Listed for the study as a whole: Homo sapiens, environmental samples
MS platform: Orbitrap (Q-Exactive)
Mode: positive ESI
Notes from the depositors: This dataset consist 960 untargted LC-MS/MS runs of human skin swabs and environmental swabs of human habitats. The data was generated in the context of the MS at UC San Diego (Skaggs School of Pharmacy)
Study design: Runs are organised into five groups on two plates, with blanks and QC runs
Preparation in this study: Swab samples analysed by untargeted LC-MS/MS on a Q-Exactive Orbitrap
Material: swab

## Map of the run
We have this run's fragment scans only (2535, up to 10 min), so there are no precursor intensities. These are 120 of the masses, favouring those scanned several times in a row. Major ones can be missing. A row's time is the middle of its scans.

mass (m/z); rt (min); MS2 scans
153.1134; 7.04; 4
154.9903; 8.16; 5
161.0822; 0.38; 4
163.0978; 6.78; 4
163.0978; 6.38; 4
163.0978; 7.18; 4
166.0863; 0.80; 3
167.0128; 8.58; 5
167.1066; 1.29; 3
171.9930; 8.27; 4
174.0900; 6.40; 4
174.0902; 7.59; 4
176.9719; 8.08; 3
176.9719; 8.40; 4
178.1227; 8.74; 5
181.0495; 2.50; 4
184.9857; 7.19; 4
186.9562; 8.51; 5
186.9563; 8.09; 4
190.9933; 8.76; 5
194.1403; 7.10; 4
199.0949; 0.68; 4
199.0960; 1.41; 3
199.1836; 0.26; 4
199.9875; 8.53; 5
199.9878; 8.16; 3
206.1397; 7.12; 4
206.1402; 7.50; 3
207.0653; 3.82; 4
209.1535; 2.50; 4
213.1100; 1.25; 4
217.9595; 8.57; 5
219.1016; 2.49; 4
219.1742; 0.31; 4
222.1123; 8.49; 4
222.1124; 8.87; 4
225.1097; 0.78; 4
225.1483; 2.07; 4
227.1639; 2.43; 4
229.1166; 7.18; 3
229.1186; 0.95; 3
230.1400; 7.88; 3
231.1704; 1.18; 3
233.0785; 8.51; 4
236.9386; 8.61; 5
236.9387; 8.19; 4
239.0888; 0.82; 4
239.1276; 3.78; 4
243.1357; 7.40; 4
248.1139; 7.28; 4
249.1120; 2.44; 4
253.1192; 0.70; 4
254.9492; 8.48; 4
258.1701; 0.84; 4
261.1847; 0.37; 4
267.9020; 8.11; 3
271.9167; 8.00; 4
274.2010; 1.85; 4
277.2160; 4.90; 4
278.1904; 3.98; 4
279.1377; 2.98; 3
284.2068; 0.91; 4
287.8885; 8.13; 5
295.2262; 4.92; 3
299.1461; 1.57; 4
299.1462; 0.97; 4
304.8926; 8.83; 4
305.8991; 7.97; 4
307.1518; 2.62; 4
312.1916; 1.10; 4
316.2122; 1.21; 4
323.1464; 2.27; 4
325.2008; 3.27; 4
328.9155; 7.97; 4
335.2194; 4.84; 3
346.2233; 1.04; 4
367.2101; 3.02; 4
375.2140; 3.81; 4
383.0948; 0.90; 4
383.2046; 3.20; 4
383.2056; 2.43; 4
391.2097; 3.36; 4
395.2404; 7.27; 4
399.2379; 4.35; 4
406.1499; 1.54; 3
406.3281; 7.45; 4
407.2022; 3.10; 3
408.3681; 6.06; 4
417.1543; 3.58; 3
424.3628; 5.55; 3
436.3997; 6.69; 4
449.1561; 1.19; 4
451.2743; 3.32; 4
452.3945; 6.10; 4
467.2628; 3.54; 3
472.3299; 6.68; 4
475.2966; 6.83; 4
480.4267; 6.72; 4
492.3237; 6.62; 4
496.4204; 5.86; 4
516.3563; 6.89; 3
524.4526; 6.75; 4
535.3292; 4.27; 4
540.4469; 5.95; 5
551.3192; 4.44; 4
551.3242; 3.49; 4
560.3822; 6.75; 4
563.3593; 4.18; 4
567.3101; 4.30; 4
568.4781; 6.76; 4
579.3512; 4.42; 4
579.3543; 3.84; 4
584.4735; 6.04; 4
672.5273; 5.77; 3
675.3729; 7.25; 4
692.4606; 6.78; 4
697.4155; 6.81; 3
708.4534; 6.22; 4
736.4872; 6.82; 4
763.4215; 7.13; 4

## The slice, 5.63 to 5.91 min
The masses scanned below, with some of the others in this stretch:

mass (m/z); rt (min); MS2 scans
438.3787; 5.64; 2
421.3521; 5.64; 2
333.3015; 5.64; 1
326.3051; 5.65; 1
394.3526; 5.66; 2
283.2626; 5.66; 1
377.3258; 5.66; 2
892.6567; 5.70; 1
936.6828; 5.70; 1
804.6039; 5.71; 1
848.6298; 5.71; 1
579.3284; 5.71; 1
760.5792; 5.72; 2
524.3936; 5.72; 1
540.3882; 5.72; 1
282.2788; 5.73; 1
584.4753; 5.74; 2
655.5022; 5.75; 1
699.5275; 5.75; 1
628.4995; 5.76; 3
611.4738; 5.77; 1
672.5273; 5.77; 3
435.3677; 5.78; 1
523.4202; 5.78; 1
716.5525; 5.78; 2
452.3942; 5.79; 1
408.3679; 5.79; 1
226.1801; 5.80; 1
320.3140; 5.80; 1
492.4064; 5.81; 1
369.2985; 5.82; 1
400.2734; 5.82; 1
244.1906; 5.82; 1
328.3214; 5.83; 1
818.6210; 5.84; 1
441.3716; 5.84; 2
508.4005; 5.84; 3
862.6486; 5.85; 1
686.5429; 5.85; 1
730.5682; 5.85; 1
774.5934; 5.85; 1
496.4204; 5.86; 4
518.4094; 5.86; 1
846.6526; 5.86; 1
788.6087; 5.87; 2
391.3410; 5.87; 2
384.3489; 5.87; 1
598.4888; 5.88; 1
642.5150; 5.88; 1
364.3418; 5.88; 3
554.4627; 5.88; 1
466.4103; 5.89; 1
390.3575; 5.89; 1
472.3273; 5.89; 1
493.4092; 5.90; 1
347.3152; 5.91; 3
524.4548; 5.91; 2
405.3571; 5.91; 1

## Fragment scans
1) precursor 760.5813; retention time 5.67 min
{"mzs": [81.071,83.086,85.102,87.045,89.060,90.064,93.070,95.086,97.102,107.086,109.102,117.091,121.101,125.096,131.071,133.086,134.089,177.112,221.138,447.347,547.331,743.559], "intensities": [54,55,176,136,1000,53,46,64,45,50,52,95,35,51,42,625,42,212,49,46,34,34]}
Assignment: Ion formula probably C38H82NO13+. A better scan would help confirm this. Estimated probability 0.62.
Peaks: 221.138 = C10H21O5+; 177.112 = C8H17O4+; 133.086 = C6H13O3+; 131.071 = C6H11O3+; 125.096 = C8H13O+; 117.091 = C6H13O2+; 109.102 = C8H13+; 107.086 = C8H11+; 97.102 = C7H13+; 95.086 = C7H11+; 93.070 = C7H9+; 89.060 = C4H9O2+; 87.045 = C4H7O2+; 85.102 = C6H13+; 83.086 = C6H11+; 81.071 = C6H9+
Chance of each structure for C38H78O13 [M+NH4]+: 0.21 CCCCCCCCCCCCCCOCCOCCOCCOCCOCCOCCOCCOCCOCCOCCOCCOCCO; 0.79 something else

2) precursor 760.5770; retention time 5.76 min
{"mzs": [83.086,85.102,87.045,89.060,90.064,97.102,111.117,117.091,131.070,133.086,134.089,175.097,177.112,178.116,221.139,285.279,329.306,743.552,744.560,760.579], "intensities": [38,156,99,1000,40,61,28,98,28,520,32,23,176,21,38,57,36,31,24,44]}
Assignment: Ion C38H82NO13+, likely [M+NH4]+ of C38H78O13; structure open. Estimated probability 0.97.
Peaks: 760.579 = precursor; 285.279 = C18H37O2+; 177.112 = C8H17O4+; 133.086 = C6H13O3+; 117.091 = C6H13O2+; 97.102 = C7H13+; 89.060 = C4H9O2+; 87.045 = C4H7O2+; 85.102 = C6H13+

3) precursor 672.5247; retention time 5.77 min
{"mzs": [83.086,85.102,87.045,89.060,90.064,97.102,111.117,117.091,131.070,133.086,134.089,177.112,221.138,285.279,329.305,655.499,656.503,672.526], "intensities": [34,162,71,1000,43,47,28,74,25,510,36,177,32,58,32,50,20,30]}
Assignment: Ion C34H74NO11+, likely [M+NH4]+ of C34H70O11; structure open. Estimated probability 0.98.
Peaks: 672.526 = precursor; 655.499 = C34H71O11+ (loss of NH3); 285.279 = C18H37O2+; 177.112 = C8H17O4+; 133.086 = C6H13O3+; 117.091 = C6H13O2+; 97.102 = C7H13+; 89.060 = C4H9O2+; 87.045 = C4H7O2+; 85.102 = C6H13+
Chance of each structure for C34H70O11 [M+NH4]+: 0.50 CCCCCCCCCCCCCCOCCOCCOCCOCCOCCOCCOCCOCCOCCOCCO; 0.50 something else

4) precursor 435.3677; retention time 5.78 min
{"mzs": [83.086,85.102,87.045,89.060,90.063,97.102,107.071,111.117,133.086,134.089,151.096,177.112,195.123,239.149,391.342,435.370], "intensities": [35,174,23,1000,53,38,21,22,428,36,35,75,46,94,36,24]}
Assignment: [M+H]+ of C24H50O6; a weak lead is CCCCCCCCCCCCCCOCCOCCOCCOCCOCCO or something close to it. Estimated probability 0.57.
Peaks: 435.370 = precursor; 239.149 = C10H23O6+; 195.123 = C8H19O5+; 85.102 = C6H13+

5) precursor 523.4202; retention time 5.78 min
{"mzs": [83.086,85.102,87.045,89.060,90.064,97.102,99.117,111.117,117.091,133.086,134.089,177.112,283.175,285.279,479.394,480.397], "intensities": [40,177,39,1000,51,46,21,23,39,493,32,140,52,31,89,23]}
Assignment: Ion C28H59O8+, likely [M+H]+ of C28H58O8; structure open. Estimated probability 0.98.
Peaks: 479.394 = C26H55O7+ (loss of C2H4O); 283.175 = C12H27O7+; 97.102 = C7H13+; 85.102 = C6H13+; 83.086 = C6H11+
Chance of each structure for C28H58O8 [M+H]+: 0.47 CCCCCCCCCCCCCCOCCOCCOCCOCCOCCOCCOCCO; 0.53 something else

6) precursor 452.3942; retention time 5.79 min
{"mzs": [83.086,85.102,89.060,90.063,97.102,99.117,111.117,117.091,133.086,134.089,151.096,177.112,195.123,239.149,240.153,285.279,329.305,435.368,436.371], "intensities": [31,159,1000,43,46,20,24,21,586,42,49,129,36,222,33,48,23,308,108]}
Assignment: Elutes with scan 4, and the two masses fit one molecule, C24H50O6, as [M+H]+ there and [M+NH4]+ here. [M+NH4]+ of C24H50O6; a weak lead is CCCCCCCCCCCCCCOCCOCCOCCOCCOCCO or something close to it. Estimated probability 0.55. Class: Organooxygen compounds.
Peaks: 435.368 = C24H51O6+ (loss of NH3); 239.149 = C10H23O6+; 151.096 = C6H15O4+; 97.102 = C7H13+; 85.102 = C6H13+

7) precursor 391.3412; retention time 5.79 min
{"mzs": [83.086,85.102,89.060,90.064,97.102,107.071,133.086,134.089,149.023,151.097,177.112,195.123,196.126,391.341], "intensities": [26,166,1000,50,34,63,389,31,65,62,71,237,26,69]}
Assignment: Composition C22H47O5+; not identified further. Estimated probability 1.00. Class: Organooxygen compounds.
Peaks: 391.341 = precursor; 195.123 = C8H19O5+; 151.097 = C6H15O4+; 107.071 = C4H11O3+; 85.102 = C6H13+

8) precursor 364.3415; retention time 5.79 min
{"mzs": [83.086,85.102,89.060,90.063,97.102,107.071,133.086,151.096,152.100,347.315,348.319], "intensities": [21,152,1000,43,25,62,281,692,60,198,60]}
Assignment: [M+NH4]+ of C20H42O4; a weak lead is 2-[2-(2-tetradecoxyethoxy)ethoxy]ethanol, CCCCCCCCCCCCCCOCCOCCOCCO or something close to it. Estimated probability 0.61. Class: Organooxygen compounds.
Peaks: 347.315 = C20H43O4+ (loss of NH3); 151.096 = C6H15O4+; 107.071 = C4H11O3+; 85.102 = C6H13+

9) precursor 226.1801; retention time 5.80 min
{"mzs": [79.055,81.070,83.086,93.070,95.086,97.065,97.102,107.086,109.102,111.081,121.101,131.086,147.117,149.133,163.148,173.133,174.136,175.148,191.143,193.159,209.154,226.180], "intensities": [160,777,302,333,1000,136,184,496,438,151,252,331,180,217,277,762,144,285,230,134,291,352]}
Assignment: Level 3: related to the [M+H-H2O]+ ion of Brassylic acid, O=C(O)CCCCCCCCCCCC(=O)O, with +HN -O (-0.9840 Da). That gives C13H24NO2+. Likely change: O replaced by NH (such as acid to amide). The formula is firmer than the structure.
Peaks: 226.180 = precursor; 209.154 = C13H21O2+ (loss of NH3); 191.143 = C13H19O+ (loss of H2O + NH3); 173.133 = C13H17+ (loss of 2 H2O + NH3); 163.148 = C12H19+ (loss of CH5NO2); 149.133 = C11H17+ (loss of C2H7NO2); 147.117 = C11H15+; 131.086 = C10H11+; 121.101 = C9H13+; 111.081 = C7H11O+; 109.102 = C8H13+; 107.086 = C8H11+; 97.102 = C7H13+; 97.065 = C6H9O+; 95.086 = C7H11+; 93.070 = C7H9+; 83.086 = C6H11+; 81.070 = C6H9+; 79.055 = C6H7+

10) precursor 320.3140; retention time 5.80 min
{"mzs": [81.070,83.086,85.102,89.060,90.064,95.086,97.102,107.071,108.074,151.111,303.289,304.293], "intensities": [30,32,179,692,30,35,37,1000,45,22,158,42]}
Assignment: Ion C18H42NO3+, likely [M+NH4]+ of C18H38O3; structure open. Estimated probability 0.93.
Peaks: 303.289 = C18H39O3+ (loss of NH3); 107.071 = C4H11O3+; 85.102 = C6H13+
Chance of each structure for C18H38O3 [M+NH4]+: 0.25 2-(2-tetradecoxyethoxy)ethanol, CCCCCCCCCCCCCCOCCOCCO; 0.04 CC(C)CCCCCCCCCCCOCCOCCO (in silico); 0.71 something else

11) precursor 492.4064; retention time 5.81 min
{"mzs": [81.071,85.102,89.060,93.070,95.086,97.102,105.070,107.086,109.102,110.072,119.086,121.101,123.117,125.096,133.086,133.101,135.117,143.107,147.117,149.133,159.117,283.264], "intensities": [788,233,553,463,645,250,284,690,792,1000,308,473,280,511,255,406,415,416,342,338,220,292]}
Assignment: Ion C30H54NO4+, likely [M+NH4]+ of C30H50O4; structure open. Estimated probability 0.78. Class: Prenol lipids.
Peaks: 283.264 = C18H35O2+; 159.117 = C12H15+; 149.133 = C11H17+; 147.117 = C11H15+; 143.107 = C8H15O2+; 135.117 = C10H15+; 133.101 = C10H13+; 125.096 = C8H13O+; 123.117 = C9H15+; 121.101 = C9H13+; 119.086 = C9H11+; 109.102 = C8H13+; 107.086 = C8H11+; 105.070 = C8H9+; 97.102 = C7H13+; 95.086 = C7H11+; 93.070 = C7H9+; 85.102 = C6H13+; 81.071 = C6H9+
Chance of each structure for C30H50O4 [M+NH4]+: 0.34 eichlerianic acid, C=C(C)C1CCC2(C)C(CCC3C(C4(C)CCC(C(C)(C)O)O4)CCC32C)C1(C)CCC(=O)O; 0.05 CC(C)=CCCC(C)=CCCC(C)=CCCC=C(C)CC=CC1(C)CCC(C(C)(C)OO)OO1; 0.05 C=C(C)C(=O)CCC(C)(O)C1CCC2(C)C1C(O)CC1C3(C)CCC(O)C(C)(C)C3CCC12C; 0.56 something else

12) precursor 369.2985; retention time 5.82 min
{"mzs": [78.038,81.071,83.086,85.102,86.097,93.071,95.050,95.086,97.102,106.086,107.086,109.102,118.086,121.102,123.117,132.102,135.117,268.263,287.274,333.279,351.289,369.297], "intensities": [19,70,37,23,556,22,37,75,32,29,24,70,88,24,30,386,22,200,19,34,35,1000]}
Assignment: Comes out with scan 8, and the two masses fit one molecule, C20H42O4, as [M+NH4]+ there and [M+Na]+ here. Going by this scan only: Small ions: 123.117 C9H15+, 118.086 C5H12NO2+, 109.102 C8H13+, 106.086 C4H12NO2+, 97.102 C7H13+, 95.086 C7H11+, 95.050 C6H7O+, 86.097 C5H12N+, 83.086 C6H11+, 81.071 C6H9+. Often a marker: 86.097 (leucine or isoleucine immonium); isomers are possible.

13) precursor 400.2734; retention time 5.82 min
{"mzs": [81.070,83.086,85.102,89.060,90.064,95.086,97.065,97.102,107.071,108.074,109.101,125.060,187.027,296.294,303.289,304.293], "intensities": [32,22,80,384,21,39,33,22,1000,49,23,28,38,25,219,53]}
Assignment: [M+NH4]+ of C18H38O6S; a weak lead is 2-(2-tetradecoxyethoxy)ethyl hydrogen sulfate, CCCCCCCCCCCCCCOCCOCCOS(=O)(=O)O or something close to it. Estimated probability 0.61. Class: Organic sulfuric acids and derivatives.
Peaks: 303.289 = C18H39O3+ (loss of H3NO3S); 107.071 = C4H11O3+; 89.060 = C4H9O2+; 85.102 = C6H13+

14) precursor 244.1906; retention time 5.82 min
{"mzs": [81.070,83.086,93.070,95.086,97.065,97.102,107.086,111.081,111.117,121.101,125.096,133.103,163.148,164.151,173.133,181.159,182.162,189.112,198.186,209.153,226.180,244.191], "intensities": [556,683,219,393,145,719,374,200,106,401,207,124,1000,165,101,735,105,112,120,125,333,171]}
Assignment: Composition C13H26NO3+; not identified further. Estimated probability 1.00.
Peaks: 244.191 = precursor; 226.180 = C13H24NO2+ (loss of H2O); 209.153 = C13H21O2+ (loss of H2O + NH3); 198.186 = C12H24NO+ (loss of CH2O2); 181.159 = C12H21O+ (loss of CH5NO2); 173.133 = C13H17+; 163.148 = C12H19+; 125.096 = C8H13O+; 121.101 = C9H13+; 111.117 = C8H15+; 111.081 = C7H11O+; 107.086 = C8H11+; 97.102 = C7H13+; 97.065 = C6H9O+; 95.086 = C7H11+; 93.070 = C7H9+; 83.086 = C6H11+; 81.070 = C6H9+

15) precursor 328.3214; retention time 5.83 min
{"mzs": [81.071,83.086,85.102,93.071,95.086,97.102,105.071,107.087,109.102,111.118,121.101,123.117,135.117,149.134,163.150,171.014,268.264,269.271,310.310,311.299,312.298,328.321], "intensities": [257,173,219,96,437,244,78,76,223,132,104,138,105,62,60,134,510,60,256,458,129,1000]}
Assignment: Composition C20H42NO2+; not identified further. Estimated probability 0.98.
Peaks: 328.321 = precursor; 310.310 = C20H40NO+ (loss of H2O); 268.264 = C17H34NO+ (loss of C3H8O); 135.117 = C10H15+; 123.117 = C9H15+; 121.101 = C9H13+; 109.102 = C8H13+; 97.102 = C7H13+; 95.086 = C7H11+; 85.102 = C6H13+; 83.086 = C6H11+; 81.071 = C6H9+

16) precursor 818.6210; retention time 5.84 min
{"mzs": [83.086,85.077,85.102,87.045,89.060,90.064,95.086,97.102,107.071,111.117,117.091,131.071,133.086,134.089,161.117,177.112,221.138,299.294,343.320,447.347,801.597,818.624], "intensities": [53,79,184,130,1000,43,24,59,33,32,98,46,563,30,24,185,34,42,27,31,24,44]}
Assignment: Ion C41H88NO14+, likely [M+NH4]+ of C41H84O14; structure open. Estimated probability 0.82.
Peaks: 818.624 = precursor; 299.294 = C19H39O2+; 177.112 = C8H17O4+; 133.086 = C6H13O3+; 131.071 = C6H11O3+; 117.091 = C6H13O2+; 97.102 = C7H13+; 89.060 = C4H9O2+; 87.045 = C4H7O2+; 85.102 = C6H13+; 83.086 = C6H11+
Chance of each structure for C41H84O14 [M+NH4]+: 0.50 CCCCCCCCCCCCCCCOCCOCCOCCOCCOCCOCCOCCOCCOCCOCCOCCOCCOCCO; 0.50 something else

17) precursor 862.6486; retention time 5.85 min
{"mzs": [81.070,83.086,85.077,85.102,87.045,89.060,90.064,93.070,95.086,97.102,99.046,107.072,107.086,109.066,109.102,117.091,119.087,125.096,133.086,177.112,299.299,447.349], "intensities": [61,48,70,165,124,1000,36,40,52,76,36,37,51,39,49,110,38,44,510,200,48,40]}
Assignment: Ion C43H92NO15+, likely [M+NH4]+ of C43H88O15; structure open. Estimated probability 0.93.
Peaks: 447.349 = C28H47O4+; 177.112 = C8H17O4+; 133.086 = C6H13O3+; 125.096 = C8H13O+; 117.091 = C6H13O2+; 109.102 = C8H13+; 107.086 = C8H11+; 97.102 = C7H13+; 95.086 = C7H11+; 93.070 = C7H9+; 89.060 = C4H9O2+; 87.045 = C4H7O2+; 85.102 = C6H13+; 83.086 = C6H11+; 81.070 = C6H9+

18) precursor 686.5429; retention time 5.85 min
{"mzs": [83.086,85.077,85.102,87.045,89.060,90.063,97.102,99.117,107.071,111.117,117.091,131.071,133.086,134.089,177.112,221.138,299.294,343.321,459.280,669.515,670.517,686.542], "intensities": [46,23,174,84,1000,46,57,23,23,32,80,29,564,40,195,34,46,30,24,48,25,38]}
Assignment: [M+NH4]+ of C35H72O11; a weak lead is CCCCCCCCCCCCCCCOCCOCCOCCOCCOCCOCCOCCOCCOCCOCCO or something close to it. Estimated probability 0.62.
Peaks: 686.542 = precursor; 669.515 = C35H73O11+ (loss of NH3); 299.294 = C19H39O2+; 177.112 = C8H17O4+; 133.086 = C6H13O3+; 117.091 = C6H13O2+; 97.102 = C7H13+; 89.060 = C4H9O2+; 87.045 = C4H7O2+; 85.102 = C6H13+; 83.086 = C6H11+

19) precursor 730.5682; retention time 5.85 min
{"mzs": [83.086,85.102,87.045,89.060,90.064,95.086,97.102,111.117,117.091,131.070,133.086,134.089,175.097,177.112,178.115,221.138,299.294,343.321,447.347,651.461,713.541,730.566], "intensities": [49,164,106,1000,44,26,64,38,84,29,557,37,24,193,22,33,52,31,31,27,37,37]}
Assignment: [M+NH4]+ of C37H76O12; a weak lead is CCCCCCCCCCCCCCCOCCOCCOCCOCCOCCOCCOCCOCCOCCOCCOCCO or something close to it. Estimated probability 0.52.
Peaks: 730.566 = precursor; 299.294 = C19H39O2+; 177.112 = C8H17O4+; 133.086 = C6H13O3+; 117.091 = C6H13O2+; 97.102 = C7H13+; 89.060 = C4H9O2+; 87.045 = C4H7O2+; 85.102 = C6H13+; 83.086 = C6H11+
Chance of each structure for C37H76O12 [M+NH4]+: 0.41 CCCCCCCCCCCCCCCOCCOCCOCCOCCOCCOCCOCCOCCOCCOCCOCCO; 0.59 something else

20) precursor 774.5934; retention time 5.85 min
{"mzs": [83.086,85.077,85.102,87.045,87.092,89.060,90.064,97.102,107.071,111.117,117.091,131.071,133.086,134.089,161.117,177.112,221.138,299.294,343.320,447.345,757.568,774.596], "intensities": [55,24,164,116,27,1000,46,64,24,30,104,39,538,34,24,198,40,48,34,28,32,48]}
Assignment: Ion C39H84NO13+, likely [M+NH4]+ of C39H80O13; structure open. Estimated probability 0.98.
Peaks: 774.596 = precursor; 299.294 = C19H39O2+; 221.138 = C10H21O5+; 177.112 = C8H17O4+; 133.086 = C6H13O3+; 117.091 = C6H13O2+; 97.102 = C7H13+; 89.060 = C4H9O2+; 87.045 = C4H7O2+; 85.102 = C6H13+; 83.086 = C6H11+
Chance of each structure for C39H80O13 [M+NH4]+: 0.49 CCCCCCCCCCCCCCCOCCOCCOCCOCCOCCOCCOCCOCCOCCOCCOCCOCCO; 0.51 something else

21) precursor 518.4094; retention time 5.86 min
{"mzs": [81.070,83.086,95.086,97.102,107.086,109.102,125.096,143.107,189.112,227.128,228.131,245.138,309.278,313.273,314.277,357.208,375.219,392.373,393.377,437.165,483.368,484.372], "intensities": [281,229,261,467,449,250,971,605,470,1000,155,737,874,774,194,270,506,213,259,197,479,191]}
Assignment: Small ions: 109.102 C8H13+, 107.086 C8H11+, 97.102 C7H13+, 95.086 C7H11+, 83.086 C6H11+, 81.070 C6H9+.

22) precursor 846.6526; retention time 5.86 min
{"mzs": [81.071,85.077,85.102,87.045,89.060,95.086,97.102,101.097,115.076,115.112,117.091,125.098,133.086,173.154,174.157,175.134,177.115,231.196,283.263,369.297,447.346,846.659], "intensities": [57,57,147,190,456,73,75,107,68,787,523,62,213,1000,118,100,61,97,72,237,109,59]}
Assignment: Ion C43H92NO14+, likely [M+NH4]+ of C43H88O14; structure open. Estimated probability 0.75. Class: Organooxygen compounds.
Peaks: 846.659 = precursor; 447.346 = C28H47O4+; 283.263 = C18H35O2+; 231.196 = C13H27O3+; 175.134 = C9H19O3+; 173.154 = C10H21O2+; 133.086 = C6H13O3+; 117.091 = C6H13O2+; 115.112 = C7H15O+; 115.076 = C6H11O2+; 101.097 = C6H13O+; 97.102 = C7H13+; 95.086 = C7H11+; 89.060 = C4H9O2+; 87.045 = C4H7O2+; 85.102 = C6H13+
Chance of each structure for C43H88O14 [M+NH4]+: 0.05 CCCCOC(C)COC(C)COC(C)COC(C)COC(C)COC(C)COC(C)COC(C)COC(C)COC(C)COC(C)COC(C)COC(C)CO; 0.04 CCCCOCC(C)OCC(C)OCC(C)OCC(C)OCC(C)OCC(C)OCC(C)OCC(C)OCC(C)OCC(C)OCC(C)OCC(C)OCC(C)O (in silico); 0.03 CCCCOCCCOCCCOCCCOCCCOCCCOCCCOCCCOCCCOCCCOCCCOCCCOCCCOCCCO; 0.88 something else

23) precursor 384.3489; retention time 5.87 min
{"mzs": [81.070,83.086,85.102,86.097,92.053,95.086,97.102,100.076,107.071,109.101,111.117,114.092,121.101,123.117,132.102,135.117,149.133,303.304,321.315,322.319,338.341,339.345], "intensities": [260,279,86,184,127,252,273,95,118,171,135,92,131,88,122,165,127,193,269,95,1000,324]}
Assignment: Ion C23H46NO3+, likely [M+H]+ of C23H45NO3; structure open. Estimated probability 0.95.
Peaks: 338.341 = C22H44NO+ (loss of CH2O2); 321.315 = C22H41O+ (loss of CH5NO2); 303.304 = C22H39+; 149.133 = C11H17+; 135.117 = C10H15+; 132.102 = C6H14NO2+; 123.117 = C9H15+; 121.101 = C9H13+; 114.092 = C6H12NO+; 111.117 = C8H15+; 109.101 = C8H13+; 107.071 = C4H11O3+; 100.076 = C5H10NO+; 97.102 = C7H13+; 95.086 = C7H11+; 86.097 = C5H12N+; 85.102 = C6H13+; 83.086 = C6H11+; 81.070 = C6H9+
Chance of each structure for C23H45NO3 [M+H]+: 0.14 23-amino-23-oxotricosanoic acid, NC(=O)CCCCCCCCCCCCCCCCCCCCCC(=O)O; 0.86 something else

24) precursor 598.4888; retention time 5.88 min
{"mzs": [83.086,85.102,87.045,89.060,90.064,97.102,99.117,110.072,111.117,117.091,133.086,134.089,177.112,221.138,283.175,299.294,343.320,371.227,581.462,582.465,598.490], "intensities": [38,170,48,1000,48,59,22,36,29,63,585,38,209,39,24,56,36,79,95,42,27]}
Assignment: [M+NH4]+ of C31H64O9; a weak lead is CCCCCCCCCCCCCCCOCCOCCOCCOCCOCCOCCOCCOCCO or something close to it. Estimated probability 0.68.
Peaks: 598.490 = precursor; 581.462 = C31H65O9+ (loss of NH3); 371.227 = C16H35O9+; 299.294 = C19H39O2+; 117.091 = C6H13O2+; 97.102 = C7H13+; 87.045 = C4H7O2+; 85.102 = C6H13+

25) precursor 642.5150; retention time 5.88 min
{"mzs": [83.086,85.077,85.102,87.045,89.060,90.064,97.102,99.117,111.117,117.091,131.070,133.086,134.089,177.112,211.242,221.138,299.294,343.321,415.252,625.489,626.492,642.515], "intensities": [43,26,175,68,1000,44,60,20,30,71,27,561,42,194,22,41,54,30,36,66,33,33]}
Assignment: [M+NH4]+ of C33H68O10; a weak lead is CCCCCCCCCCCCCCCOCCOCCOCCOCCOCCOCCOCCOCCOCCO or something close to it. Estimated probability 0.52. Class: Organooxygen compounds.
Peaks: 642.515 = precursor; 625.489 = C33H69O10+ (loss of NH3); 299.294 = C19H39O2+; 221.138 = C10H21O5+; 177.112 = C8H17O4+; 133.086 = C6H13O3+; 117.091 = C6H13O2+; 97.102 = C7H13+; 89.060 = C4H9O2+; 87.045 = C4H7O2+; 85.102 = C6H13+; 83.086 = C6H11+

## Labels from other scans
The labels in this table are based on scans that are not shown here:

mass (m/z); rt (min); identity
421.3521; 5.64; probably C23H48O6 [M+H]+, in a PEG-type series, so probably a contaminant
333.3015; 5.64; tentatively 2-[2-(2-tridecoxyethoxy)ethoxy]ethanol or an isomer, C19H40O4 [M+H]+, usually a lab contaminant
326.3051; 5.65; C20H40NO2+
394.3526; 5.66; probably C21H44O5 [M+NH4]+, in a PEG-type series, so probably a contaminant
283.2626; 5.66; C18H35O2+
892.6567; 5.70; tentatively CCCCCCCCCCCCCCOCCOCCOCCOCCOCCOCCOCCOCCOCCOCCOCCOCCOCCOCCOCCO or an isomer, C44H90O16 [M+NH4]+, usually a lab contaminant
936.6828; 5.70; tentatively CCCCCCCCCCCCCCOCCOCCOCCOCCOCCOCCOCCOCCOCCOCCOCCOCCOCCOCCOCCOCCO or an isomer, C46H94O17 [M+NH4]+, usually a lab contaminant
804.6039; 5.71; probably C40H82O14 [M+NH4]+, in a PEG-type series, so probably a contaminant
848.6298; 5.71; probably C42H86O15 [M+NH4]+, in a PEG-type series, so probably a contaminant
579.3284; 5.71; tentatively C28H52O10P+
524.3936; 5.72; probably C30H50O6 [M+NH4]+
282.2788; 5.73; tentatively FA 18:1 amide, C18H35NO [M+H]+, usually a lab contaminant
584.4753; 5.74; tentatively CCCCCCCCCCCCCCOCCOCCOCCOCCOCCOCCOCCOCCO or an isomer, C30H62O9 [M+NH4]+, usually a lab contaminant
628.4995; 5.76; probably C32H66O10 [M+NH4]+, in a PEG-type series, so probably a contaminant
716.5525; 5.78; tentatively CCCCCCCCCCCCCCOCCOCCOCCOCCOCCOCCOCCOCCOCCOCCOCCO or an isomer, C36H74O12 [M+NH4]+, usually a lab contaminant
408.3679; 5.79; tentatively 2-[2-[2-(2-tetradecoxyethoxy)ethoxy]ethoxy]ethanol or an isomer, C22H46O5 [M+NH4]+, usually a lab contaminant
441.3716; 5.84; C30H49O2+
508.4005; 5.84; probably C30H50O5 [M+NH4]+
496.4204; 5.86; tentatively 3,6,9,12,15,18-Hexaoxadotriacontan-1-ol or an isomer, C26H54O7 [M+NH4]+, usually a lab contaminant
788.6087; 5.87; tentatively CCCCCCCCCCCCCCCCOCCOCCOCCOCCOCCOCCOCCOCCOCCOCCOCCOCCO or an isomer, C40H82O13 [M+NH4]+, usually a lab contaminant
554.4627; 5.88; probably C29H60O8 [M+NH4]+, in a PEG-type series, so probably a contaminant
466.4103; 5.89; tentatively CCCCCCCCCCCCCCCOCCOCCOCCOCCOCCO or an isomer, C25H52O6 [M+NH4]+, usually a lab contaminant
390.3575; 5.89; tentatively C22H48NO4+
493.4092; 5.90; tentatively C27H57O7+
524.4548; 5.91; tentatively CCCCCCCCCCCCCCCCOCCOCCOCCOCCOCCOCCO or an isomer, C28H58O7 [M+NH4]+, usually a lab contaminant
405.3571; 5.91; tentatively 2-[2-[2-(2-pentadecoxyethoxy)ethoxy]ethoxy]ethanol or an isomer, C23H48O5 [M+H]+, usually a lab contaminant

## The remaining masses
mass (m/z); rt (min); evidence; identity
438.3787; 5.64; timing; probably [M+NH4]+ of the molecule that gives 421.3521 (C23H48O6), in a PEG-type series, so probably a contaminant
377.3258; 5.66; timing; probably [M+H]+ of the molecule that gives 394.3526 (C21H44O5), in a PEG-type series, so probably a contaminant
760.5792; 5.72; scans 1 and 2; probably C38H78O13 [M+NH4]+, in a PEG-type series, so probably a contaminant
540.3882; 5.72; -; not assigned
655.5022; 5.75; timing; probably [M+H]+ of the molecule that gives 672.5273 (C34H70O11), in a PEG-type series, so probably a contaminant
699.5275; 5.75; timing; probably [M+H]+ of the molecule that gives 716.5525 (C36H74O12), usually a lab contaminant
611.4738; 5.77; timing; probably [M+H]+ of the molecule that gives 628.4995 (C32H66O10), in a PEG-type series, so probably a contaminant
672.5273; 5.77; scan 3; probably C34H70O11 [M+NH4]+, in a PEG-type series, so probably a contaminant
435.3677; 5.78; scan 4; tentatively CCCCCCCCCCCCCCOCCOCCOCCOCCOCCO or an isomer, C24H50O6 [M+H]+, usually a lab contaminant
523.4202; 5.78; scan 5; probably C28H58O8 [M+H]+, in a PEG-type series, so probably a contaminant
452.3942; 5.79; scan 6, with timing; probably [M+NH4]+ of the molecule that gives 435.3677 (tentatively CCCCCCCCCCCCCCOCCOCCOCCOCCOCCO or an isomer), usually a lab contaminant
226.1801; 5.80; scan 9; C13H24NO2+
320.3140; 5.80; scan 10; probably C18H38O3 [M+NH4]+
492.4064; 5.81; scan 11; probably C30H50O4 [M+NH4]+
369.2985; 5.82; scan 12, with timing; probably [M+Na]+ of the molecule that gives 364.3418 (tentatively 2-[2-(2-tetradecoxyethoxy)ethoxy]ethanol or an isomer), usually a lab contaminant
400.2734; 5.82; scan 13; tentatively 2-(2-tetradecoxyethoxy)ethyl hydrogen sulfate or an isomer, C18H38O6S [M+NH4]+, usually a lab contaminant
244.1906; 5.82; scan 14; C13H26NO3+
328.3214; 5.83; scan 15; C20H42NO2+
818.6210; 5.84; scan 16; probably C41H84O14 [M+NH4]+, in a PEG-type series, so probably a contaminant
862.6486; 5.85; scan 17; probably C43H88O15 [M+NH4]+, in a PEG-type series, so probably a contaminant
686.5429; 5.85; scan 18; tentatively CCCCCCCCCCCCCCCOCCOCCOCCOCCOCCOCCOCCOCCOCCOCCO or an isomer, C35H72O11 [M+NH4]+, usually a lab contaminant
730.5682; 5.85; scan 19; tentatively CCCCCCCCCCCCCCCOCCOCCOCCOCCOCCOCCOCCOCCOCCOCCOCCO or an isomer, C37H76O12 [M+NH4]+, usually a lab contaminant
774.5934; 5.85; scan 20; probably C39H80O13 [M+NH4]+, in a PEG-type series, so probably a contaminant
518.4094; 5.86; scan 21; not assigned
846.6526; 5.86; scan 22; probably C43H88O14 [M+NH4]+
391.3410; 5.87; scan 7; C22H47O5+, in a PEG-type series, so probably a contaminant
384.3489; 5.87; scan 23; probably C23H45NO3 [M+H]+
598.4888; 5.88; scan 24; tentatively CCCCCCCCCCCCCCCOCCOCCOCCOCCOCCOCCOCCOCCO or an isomer, C31H64O9 [M+NH4]+, usually a lab contaminant
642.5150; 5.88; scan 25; tentatively CCCCCCCCCCCCCCCOCCOCCOCCOCCOCCOCCOCCOCCOCCO or an isomer, C33H68O10 [M+NH4]+, usually a lab contaminant
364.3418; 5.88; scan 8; tentatively 2-[2-(2-tetradecoxyethoxy)ethoxy]ethanol or an isomer, C20H42O4 [M+NH4]+, usually a lab contaminant
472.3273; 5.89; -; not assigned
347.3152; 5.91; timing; probably [M+H]+ of the molecule that gives 364.3418 (tentatively 2-[2-(2-tetradecoxyethoxy)ethoxy]ethanol or an isomer), usually a lab contaminant

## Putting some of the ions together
- At 5.64 min, 2 masses probably come from one molecule, C23H48O6, in a PEG-type series, so probably a contaminant: 421.3521 [M+H]+ and 438.3787 [M+NH4]+.
- At 5.66 min, 2 masses probably come from one molecule, C21H44O5, in a PEG-type series, so probably a contaminant: 394.3526 [M+NH4]+ and 377.3258 [M+H]+.
- At 5.76 min, 2 masses probably come from one molecule, C32H66O10, in a PEG-type series, so probably a contaminant: 628.4995 [M+NH4]+ and 611.4738 [M+H]+.
- At 5.77 min, 2 masses probably come from one molecule, C34H70O11, in a PEG-type series, so probably a contaminant: 672.5273 [M+NH4]+ and 655.5022 [M+H]+.
- At 5.78 min, 2 masses probably come from one molecule, tentatively CCCCCCCCCCCCCCOCCOCCOCCOCCOCCO or an isomer (C24H50O6), usually a lab contaminant: 435.3677 [M+H]+ and 452.3942 [M+NH4]+.
- At 5.78 min, 2 masses probably come from one molecule, tentatively CCCCCCCCCCCCCCOCCOCCOCCOCCOCCOCCOCCOCCOCCOCCOCCO or an isomer (C36H74O12), usually a lab contaminant: 716.5525 [M+NH4]+ and 699.5275 [M+H]+.
- At 5.88 min, 3 masses probably come from one molecule, tentatively 2-[2-(2-tetradecoxyethoxy)ethoxy]ethanol or an isomer (C20H42O4), usually a lab contaminant: 364.3418 [M+NH4]+, 347.3152 [M+H]+ and 369.2985 [M+Na]+.